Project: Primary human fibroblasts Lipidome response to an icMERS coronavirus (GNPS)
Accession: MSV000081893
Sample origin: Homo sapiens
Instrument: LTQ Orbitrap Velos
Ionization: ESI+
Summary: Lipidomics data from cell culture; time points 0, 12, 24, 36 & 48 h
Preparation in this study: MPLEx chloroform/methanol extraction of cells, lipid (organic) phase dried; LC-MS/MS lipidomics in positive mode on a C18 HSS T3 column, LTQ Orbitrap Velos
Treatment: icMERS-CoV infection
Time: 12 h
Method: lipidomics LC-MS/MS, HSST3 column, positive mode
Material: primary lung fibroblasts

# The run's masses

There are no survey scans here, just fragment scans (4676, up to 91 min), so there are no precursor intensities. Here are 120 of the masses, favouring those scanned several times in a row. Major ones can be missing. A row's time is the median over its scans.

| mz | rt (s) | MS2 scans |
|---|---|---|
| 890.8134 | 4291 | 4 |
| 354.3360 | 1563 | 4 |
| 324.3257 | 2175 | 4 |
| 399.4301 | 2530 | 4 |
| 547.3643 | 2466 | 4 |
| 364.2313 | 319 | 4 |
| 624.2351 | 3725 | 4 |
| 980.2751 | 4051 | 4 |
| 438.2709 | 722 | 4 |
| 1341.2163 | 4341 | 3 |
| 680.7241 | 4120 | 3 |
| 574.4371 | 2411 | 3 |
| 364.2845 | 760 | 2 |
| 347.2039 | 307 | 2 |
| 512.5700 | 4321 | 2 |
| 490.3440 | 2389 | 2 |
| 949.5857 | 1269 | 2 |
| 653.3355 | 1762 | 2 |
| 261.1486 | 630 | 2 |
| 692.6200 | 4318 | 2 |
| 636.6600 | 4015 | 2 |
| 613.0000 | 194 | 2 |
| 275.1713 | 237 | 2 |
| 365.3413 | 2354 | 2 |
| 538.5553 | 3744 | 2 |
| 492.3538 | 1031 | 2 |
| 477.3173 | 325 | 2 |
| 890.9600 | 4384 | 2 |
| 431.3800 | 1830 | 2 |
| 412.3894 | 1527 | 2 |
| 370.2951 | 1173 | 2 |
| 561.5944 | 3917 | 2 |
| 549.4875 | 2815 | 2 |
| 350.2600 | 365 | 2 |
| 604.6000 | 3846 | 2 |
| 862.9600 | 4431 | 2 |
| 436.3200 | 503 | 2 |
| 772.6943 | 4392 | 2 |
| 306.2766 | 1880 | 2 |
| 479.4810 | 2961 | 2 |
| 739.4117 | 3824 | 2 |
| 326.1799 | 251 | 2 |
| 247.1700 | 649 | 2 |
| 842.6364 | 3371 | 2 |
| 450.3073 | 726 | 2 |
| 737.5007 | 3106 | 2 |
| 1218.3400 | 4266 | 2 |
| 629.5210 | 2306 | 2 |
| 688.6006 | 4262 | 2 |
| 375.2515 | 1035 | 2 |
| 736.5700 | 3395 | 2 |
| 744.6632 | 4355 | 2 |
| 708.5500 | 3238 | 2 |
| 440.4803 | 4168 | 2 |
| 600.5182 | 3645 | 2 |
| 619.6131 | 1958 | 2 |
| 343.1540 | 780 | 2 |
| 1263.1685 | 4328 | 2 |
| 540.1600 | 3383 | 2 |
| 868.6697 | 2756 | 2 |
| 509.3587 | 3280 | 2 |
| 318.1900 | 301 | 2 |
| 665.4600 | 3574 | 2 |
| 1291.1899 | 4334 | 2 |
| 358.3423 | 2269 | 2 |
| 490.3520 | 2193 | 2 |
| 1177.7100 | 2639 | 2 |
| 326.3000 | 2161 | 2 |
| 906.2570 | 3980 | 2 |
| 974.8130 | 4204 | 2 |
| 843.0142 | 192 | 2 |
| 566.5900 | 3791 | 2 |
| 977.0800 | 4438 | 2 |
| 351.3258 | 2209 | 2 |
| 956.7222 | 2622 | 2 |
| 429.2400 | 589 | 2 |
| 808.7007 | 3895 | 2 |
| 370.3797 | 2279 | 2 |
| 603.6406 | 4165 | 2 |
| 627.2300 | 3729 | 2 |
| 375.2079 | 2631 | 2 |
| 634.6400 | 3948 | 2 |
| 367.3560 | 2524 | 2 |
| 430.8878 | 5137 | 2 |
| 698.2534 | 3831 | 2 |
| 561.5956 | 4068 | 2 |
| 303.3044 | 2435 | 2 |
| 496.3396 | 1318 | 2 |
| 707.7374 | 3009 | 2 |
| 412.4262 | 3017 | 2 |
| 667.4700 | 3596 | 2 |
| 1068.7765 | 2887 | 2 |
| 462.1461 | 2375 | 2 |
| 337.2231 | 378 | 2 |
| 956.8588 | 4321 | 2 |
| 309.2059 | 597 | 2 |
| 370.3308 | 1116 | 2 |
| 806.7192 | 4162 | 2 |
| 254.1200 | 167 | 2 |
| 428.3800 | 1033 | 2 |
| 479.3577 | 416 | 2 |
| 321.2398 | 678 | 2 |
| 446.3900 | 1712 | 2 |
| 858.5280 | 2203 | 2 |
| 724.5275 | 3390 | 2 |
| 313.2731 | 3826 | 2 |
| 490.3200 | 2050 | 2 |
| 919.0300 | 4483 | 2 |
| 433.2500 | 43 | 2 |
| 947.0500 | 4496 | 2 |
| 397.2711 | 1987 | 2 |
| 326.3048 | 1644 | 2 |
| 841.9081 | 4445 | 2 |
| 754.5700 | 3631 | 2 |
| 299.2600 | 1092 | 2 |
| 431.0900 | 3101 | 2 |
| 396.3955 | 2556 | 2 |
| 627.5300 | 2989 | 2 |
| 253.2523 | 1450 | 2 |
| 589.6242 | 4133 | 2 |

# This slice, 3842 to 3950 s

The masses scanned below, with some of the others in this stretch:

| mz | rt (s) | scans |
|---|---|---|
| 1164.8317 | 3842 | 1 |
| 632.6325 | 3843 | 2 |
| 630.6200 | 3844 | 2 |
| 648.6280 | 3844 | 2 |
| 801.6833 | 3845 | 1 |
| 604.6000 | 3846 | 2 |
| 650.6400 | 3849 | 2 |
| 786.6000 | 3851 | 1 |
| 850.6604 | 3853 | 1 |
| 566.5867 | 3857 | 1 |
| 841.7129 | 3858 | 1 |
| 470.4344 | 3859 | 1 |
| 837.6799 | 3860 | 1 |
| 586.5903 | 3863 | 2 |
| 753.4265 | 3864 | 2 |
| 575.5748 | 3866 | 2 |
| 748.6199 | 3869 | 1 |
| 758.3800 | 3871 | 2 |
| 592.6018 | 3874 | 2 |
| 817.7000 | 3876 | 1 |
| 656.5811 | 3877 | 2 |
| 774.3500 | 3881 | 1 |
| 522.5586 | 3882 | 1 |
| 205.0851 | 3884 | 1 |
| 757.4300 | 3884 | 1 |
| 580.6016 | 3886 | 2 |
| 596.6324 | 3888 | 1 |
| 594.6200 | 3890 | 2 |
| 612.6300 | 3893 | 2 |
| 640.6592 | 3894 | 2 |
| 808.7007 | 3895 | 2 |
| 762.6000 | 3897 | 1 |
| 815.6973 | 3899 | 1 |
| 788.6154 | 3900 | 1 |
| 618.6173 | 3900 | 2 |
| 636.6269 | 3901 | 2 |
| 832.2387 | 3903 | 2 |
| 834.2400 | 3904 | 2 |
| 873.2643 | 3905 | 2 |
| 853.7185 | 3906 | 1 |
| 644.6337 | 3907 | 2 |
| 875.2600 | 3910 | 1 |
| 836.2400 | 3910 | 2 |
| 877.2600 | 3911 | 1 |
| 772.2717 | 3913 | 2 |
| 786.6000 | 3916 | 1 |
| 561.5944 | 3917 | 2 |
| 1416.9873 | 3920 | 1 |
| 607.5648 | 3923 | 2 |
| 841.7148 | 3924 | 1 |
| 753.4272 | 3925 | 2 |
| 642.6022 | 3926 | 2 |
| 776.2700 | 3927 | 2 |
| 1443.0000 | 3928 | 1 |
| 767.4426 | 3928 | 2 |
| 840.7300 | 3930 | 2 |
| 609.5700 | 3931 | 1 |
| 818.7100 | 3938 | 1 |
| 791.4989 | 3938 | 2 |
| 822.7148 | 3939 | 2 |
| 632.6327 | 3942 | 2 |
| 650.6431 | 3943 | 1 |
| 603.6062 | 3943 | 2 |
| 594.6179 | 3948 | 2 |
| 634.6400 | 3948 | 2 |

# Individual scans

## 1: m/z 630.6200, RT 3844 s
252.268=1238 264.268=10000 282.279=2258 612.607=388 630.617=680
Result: Assigned product ions: 282.279 C18H36NO+, 264.268 C18H34N+, 252.268 C17H34N+. Ion formula C42H80NO2+; adduct and structure open. Confidence 1.00. Likely class: Sphingolipids.

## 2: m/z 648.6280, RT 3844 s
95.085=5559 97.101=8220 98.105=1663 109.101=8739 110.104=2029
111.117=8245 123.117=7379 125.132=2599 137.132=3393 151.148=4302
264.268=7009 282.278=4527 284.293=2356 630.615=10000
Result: Peaks explained: 630.615 C42H80NO2+, 109.101 C8H13+. Lipid: Cer 18:1;O2/24:1 (C42H81NO3, [M+H]+).

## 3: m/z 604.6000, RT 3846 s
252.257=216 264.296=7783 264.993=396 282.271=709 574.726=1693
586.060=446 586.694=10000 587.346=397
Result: Ion formula C40H78NO2+; adduct and structure open. A better scan would help confirm this. Much of the strong signal is not assigned to this ion.

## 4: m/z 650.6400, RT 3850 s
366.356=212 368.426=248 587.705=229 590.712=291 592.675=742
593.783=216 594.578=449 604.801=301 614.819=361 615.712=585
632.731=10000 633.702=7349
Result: Ion formula probably C42H84NO3+. A better scan would help confirm this. Much of the strong signal is not assigned to this ion.

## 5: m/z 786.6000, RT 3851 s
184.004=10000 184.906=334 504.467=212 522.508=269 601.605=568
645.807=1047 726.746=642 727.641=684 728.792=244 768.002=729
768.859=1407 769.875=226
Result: Ion formula probably C44H85NO8P+.

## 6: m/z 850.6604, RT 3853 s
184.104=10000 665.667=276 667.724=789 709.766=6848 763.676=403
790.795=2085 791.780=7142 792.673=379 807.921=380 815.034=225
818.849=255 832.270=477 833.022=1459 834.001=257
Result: Ion formula probably C50H93NO7P+. A better scan would help confirm this. Much of the strong signal is not assigned to this ion.

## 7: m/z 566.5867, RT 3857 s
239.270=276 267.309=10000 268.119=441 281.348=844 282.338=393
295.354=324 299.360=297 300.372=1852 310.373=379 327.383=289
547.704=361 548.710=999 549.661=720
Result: Ion formula C37H76NO2+; adduct and structure open. A better scan would help confirm this. Much of the strong signal is not assigned to this ion.

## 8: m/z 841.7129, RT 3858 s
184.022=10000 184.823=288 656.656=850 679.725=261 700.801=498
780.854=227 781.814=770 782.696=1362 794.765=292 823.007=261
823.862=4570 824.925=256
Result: Ion formula probably C49H98N2O6P+. A better scan would help confirm this. Much of the strong signal is not assigned to this ion.

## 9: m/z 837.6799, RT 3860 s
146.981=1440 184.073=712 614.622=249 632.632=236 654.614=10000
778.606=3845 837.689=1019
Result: Mass differences fit C3H9N to 778.606. Assigned product ions: 778.606 C44H86NNaO6P+, 146.981 C2H5NaO4P+. Likely the lipid SM 42:1;O2 (C47H95N2O6P, [M+Na]+). Confidence 0.83.

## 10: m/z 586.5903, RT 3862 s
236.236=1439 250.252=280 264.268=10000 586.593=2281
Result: Ion C40H76NO+, likely [M+H-2H2O]+ of C40H79NO3; structure open. Confidence 0.86.

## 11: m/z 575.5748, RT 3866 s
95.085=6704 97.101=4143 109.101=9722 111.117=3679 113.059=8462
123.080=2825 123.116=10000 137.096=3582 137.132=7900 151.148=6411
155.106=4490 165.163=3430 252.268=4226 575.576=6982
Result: Assigned product ions: 123.116 C9H15+, 113.059 C6H9O2+, 109.101 C8H13+. Ion formula probably C39H75O2+. Confidence 0.56.

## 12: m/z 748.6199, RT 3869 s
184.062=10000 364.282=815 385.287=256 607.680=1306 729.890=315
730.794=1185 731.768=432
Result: Ion formula probably C42H87NO7P+. A better scan would help confirm this.

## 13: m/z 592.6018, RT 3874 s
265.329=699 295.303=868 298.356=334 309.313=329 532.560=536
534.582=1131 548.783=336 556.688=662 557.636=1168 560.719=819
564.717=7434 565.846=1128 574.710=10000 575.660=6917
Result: Ion formula C39H78NO2+; adduct and structure open. A better scan would help confirm this.

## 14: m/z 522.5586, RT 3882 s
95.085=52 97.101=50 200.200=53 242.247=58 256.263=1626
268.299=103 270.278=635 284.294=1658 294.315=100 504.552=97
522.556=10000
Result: Peaks explained: 284.294 C18H38NO+, 270.278 C17H36NO+, 256.263 C16H34NO+. Tentatively N-heptadecyloctadecanamide, CCCCCCCCCCCCCCCCCNC(=O)CCCCCCCCCCCCCCCCC or a related isomer (C35H71NO, [M+H]+). Confidence 0.51.
Structure candidates for C35H71NO [M+H]+, most likely first: N-heptadecyloctadecanamide, CCCCCCCCCCCCCCCCCNC(=O)CCCCCCCCCCCCCCCCC: 23%; CCCCCCCCCCCCCCCCCCCNC(=O)CCCCCCCCCCCCCCC (in silico): 13%; N-octadecylheptadecanamide, CCCCCCCCCCCCCCCCCCNC(=O)CCCCCCCCCCCCCCCC: 3%; not listed: 61%

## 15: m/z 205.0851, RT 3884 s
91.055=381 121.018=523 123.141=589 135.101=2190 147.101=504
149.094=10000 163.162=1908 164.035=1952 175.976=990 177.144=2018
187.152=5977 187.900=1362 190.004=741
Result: Ion formula probably C12H13O3+. A better scan would help confirm this. Much of the strong signal is not assigned to this ion.

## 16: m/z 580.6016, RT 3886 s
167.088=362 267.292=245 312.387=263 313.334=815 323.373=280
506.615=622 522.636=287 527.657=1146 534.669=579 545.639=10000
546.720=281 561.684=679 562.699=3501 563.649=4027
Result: Ion formula probably C38H78NO2+. Much of the strong signal is not assigned to this ion.

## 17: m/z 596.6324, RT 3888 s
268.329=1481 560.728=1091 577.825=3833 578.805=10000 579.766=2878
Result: Ion formula probably C39H82NO2+.

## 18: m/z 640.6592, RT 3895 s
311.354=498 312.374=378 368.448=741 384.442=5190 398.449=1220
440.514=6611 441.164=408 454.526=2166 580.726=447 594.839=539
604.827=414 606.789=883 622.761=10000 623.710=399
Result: Ion formula probably C41H86NO3+. A better scan would help confirm this.

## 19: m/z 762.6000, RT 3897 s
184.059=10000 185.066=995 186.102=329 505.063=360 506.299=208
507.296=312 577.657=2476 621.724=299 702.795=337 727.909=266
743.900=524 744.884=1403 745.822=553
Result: Ion formula probably C42H85NO8P+.

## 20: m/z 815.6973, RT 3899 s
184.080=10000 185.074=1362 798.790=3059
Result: Ion formula probably C47H96N2O6P+.

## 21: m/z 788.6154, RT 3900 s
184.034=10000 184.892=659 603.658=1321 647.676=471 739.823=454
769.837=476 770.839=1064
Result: Ion formula probably C44H87NO8P+. A better scan would help confirm this.

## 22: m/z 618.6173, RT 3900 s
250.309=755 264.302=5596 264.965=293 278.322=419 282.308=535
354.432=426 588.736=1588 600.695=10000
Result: Ion formula C41H80NO2+; adduct and structure open. A better scan would help confirm this. Much of the strong signal is not assigned to this ion.

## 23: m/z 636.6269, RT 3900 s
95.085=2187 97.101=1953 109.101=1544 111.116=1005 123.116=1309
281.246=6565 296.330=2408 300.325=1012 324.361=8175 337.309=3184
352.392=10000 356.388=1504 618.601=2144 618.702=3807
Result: Assigned product ions: 352.392 C24H50N+, 337.309 C22H41O2+, 324.361 C22H46N+, 281.246 C18H33O2+. Likely the lipid Cer 41:1;O2 (C41H81NO3, [M+H]+). Confidence 0.83.

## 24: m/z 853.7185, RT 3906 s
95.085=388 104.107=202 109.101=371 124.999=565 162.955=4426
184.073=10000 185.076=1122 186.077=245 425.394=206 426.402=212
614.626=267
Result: The ion is best explained as C50H98N2O6P+.

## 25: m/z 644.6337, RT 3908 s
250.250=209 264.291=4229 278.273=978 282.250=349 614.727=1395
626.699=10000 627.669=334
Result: Ion formula C43H82NO2+; adduct and structure open. A better scan would help confirm this. Much of the strong signal is not assigned to this ion.

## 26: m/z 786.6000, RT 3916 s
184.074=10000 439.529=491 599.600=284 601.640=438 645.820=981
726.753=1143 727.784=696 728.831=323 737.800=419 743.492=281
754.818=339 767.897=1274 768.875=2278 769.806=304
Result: PC 36:2, C44H84NO8P, [M+H]+; phosphatidylcholine by its class-specific fragments.

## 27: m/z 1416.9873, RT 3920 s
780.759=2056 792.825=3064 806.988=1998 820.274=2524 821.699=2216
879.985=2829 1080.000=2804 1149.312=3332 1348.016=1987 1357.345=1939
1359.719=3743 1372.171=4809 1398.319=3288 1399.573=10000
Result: Ion formula probably C77H144NO17P2+. Much of the strong signal is not assigned to this ion.

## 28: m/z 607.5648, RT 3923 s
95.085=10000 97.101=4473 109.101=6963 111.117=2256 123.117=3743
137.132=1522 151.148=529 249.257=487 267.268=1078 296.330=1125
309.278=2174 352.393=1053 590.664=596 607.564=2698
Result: Fragments: 109.101 C8H13+, 97.101 C7H13+, 95.085 C7H11+. Ion formula C39H75O4+; adduct and structure open. Confidence 1.00.

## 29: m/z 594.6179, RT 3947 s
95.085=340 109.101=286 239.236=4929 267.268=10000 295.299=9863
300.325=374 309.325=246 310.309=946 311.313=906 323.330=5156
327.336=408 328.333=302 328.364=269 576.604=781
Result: Fragments: 323.330 C22H43O+, 295.299 C20H39O+, 267.268 C18H35O+, 239.236 C16H31O+. Best formula C39H79NO2 as [M+H]+; not identified further.

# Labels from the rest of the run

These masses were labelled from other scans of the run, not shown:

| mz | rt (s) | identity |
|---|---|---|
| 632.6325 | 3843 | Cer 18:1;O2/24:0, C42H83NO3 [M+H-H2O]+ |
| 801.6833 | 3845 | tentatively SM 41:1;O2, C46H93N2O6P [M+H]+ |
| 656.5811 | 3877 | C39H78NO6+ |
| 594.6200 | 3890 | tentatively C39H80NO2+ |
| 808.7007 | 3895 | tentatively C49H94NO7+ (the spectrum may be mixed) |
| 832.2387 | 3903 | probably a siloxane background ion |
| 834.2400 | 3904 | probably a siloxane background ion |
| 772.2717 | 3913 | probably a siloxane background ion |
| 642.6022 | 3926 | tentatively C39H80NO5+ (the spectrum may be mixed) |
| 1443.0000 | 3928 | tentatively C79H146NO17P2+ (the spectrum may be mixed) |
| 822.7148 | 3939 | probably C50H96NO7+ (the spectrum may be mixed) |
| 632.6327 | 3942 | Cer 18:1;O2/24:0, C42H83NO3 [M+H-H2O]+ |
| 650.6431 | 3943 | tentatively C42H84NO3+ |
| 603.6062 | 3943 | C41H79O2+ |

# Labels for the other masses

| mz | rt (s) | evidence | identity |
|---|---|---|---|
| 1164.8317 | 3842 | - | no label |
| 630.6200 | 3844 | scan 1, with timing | probably [M+H-H2O]+ of the molecule that gives 648.6280 (Cer 18:1;O2/24:1) |
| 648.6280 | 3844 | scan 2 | Cer 18:1;O2/24:1, C42H81NO3 [M+H]+ |
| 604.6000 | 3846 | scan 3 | probably C40H78NO2+ (the spectrum may be mixed) |
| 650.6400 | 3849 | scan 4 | tentatively C42H84NO3+ (the spectrum may be mixed) |
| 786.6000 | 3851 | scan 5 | tentatively C44H85NO8P+ |
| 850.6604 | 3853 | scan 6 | tentatively C50H93NO7P+ (the spectrum may be mixed) |
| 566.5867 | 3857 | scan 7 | probably C37H76NO2+ (the spectrum may be mixed) |
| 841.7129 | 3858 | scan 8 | tentatively C49H98N2O6P+ (the spectrum may be mixed) |
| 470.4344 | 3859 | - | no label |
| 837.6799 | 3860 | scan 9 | likely SM 42:1;O2, C47H95N2O6P [M+Na]+ |
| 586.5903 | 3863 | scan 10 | probably C40H79NO3 [M+H-2H2O]+ |
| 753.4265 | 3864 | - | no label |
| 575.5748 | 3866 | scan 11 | tentatively C39H75O2+ |
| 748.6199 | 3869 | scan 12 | tentatively C42H87NO7P+ |
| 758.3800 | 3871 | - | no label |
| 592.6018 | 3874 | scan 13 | probably C39H78NO2+ |
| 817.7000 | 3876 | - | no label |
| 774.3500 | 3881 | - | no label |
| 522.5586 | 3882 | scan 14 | tentatively N-heptadecyloctadecanamide or an isomer, C35H71NO [M+H]+, usually a lab contaminant |
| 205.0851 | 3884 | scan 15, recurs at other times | tentatively C12H13O3+ (the spectrum may be mixed) (perhaps background, or a peak's tail) |
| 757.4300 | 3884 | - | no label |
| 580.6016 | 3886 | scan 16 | tentatively C38H78NO2+ (the spectrum may be mixed) |
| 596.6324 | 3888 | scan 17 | tentatively C39H82NO2+ |
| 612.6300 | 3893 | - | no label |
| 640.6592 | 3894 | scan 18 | tentatively C41H86NO3+ |
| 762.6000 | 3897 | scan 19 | tentatively C42H85NO8P+ |
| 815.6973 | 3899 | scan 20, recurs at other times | tentatively C47H96N2O6P+ (perhaps background, or a peak's tail) |
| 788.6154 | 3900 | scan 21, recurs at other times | tentatively C44H87NO8P+ (perhaps background, or a peak's tail) |
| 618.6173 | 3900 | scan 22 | probably C41H80NO2+ (the spectrum may be mixed) |
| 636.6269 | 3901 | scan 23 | likely Cer 41:1;O2, C41H81NO3 [M+H]+ |
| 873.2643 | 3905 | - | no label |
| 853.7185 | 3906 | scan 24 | C50H98N2O6P+ |
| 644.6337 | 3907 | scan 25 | probably C43H82NO2+ (the spectrum may be mixed) |
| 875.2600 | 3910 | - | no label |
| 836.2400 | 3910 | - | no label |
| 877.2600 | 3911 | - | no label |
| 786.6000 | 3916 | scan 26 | PC 36:2, C44H84NO8P [M+H]+ |
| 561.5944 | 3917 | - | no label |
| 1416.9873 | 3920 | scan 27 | tentatively C77H144NO17P2+ (the spectrum may be mixed) |
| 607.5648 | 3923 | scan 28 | C39H75O4+ |
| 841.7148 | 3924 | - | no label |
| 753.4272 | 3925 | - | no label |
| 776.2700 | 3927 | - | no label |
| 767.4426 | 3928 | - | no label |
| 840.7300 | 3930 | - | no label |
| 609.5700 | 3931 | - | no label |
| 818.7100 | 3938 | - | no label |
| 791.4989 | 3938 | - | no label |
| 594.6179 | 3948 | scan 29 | probably C39H79NO2 [M+H]+ |
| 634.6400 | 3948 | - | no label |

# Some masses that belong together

- At 3844 s, 2 masses probably come from one molecule, Cer 18:1;O2/24:1 (C42H81NO3): 648.6280 [M+H]+ and 630.6200 [M+H-H2O]+.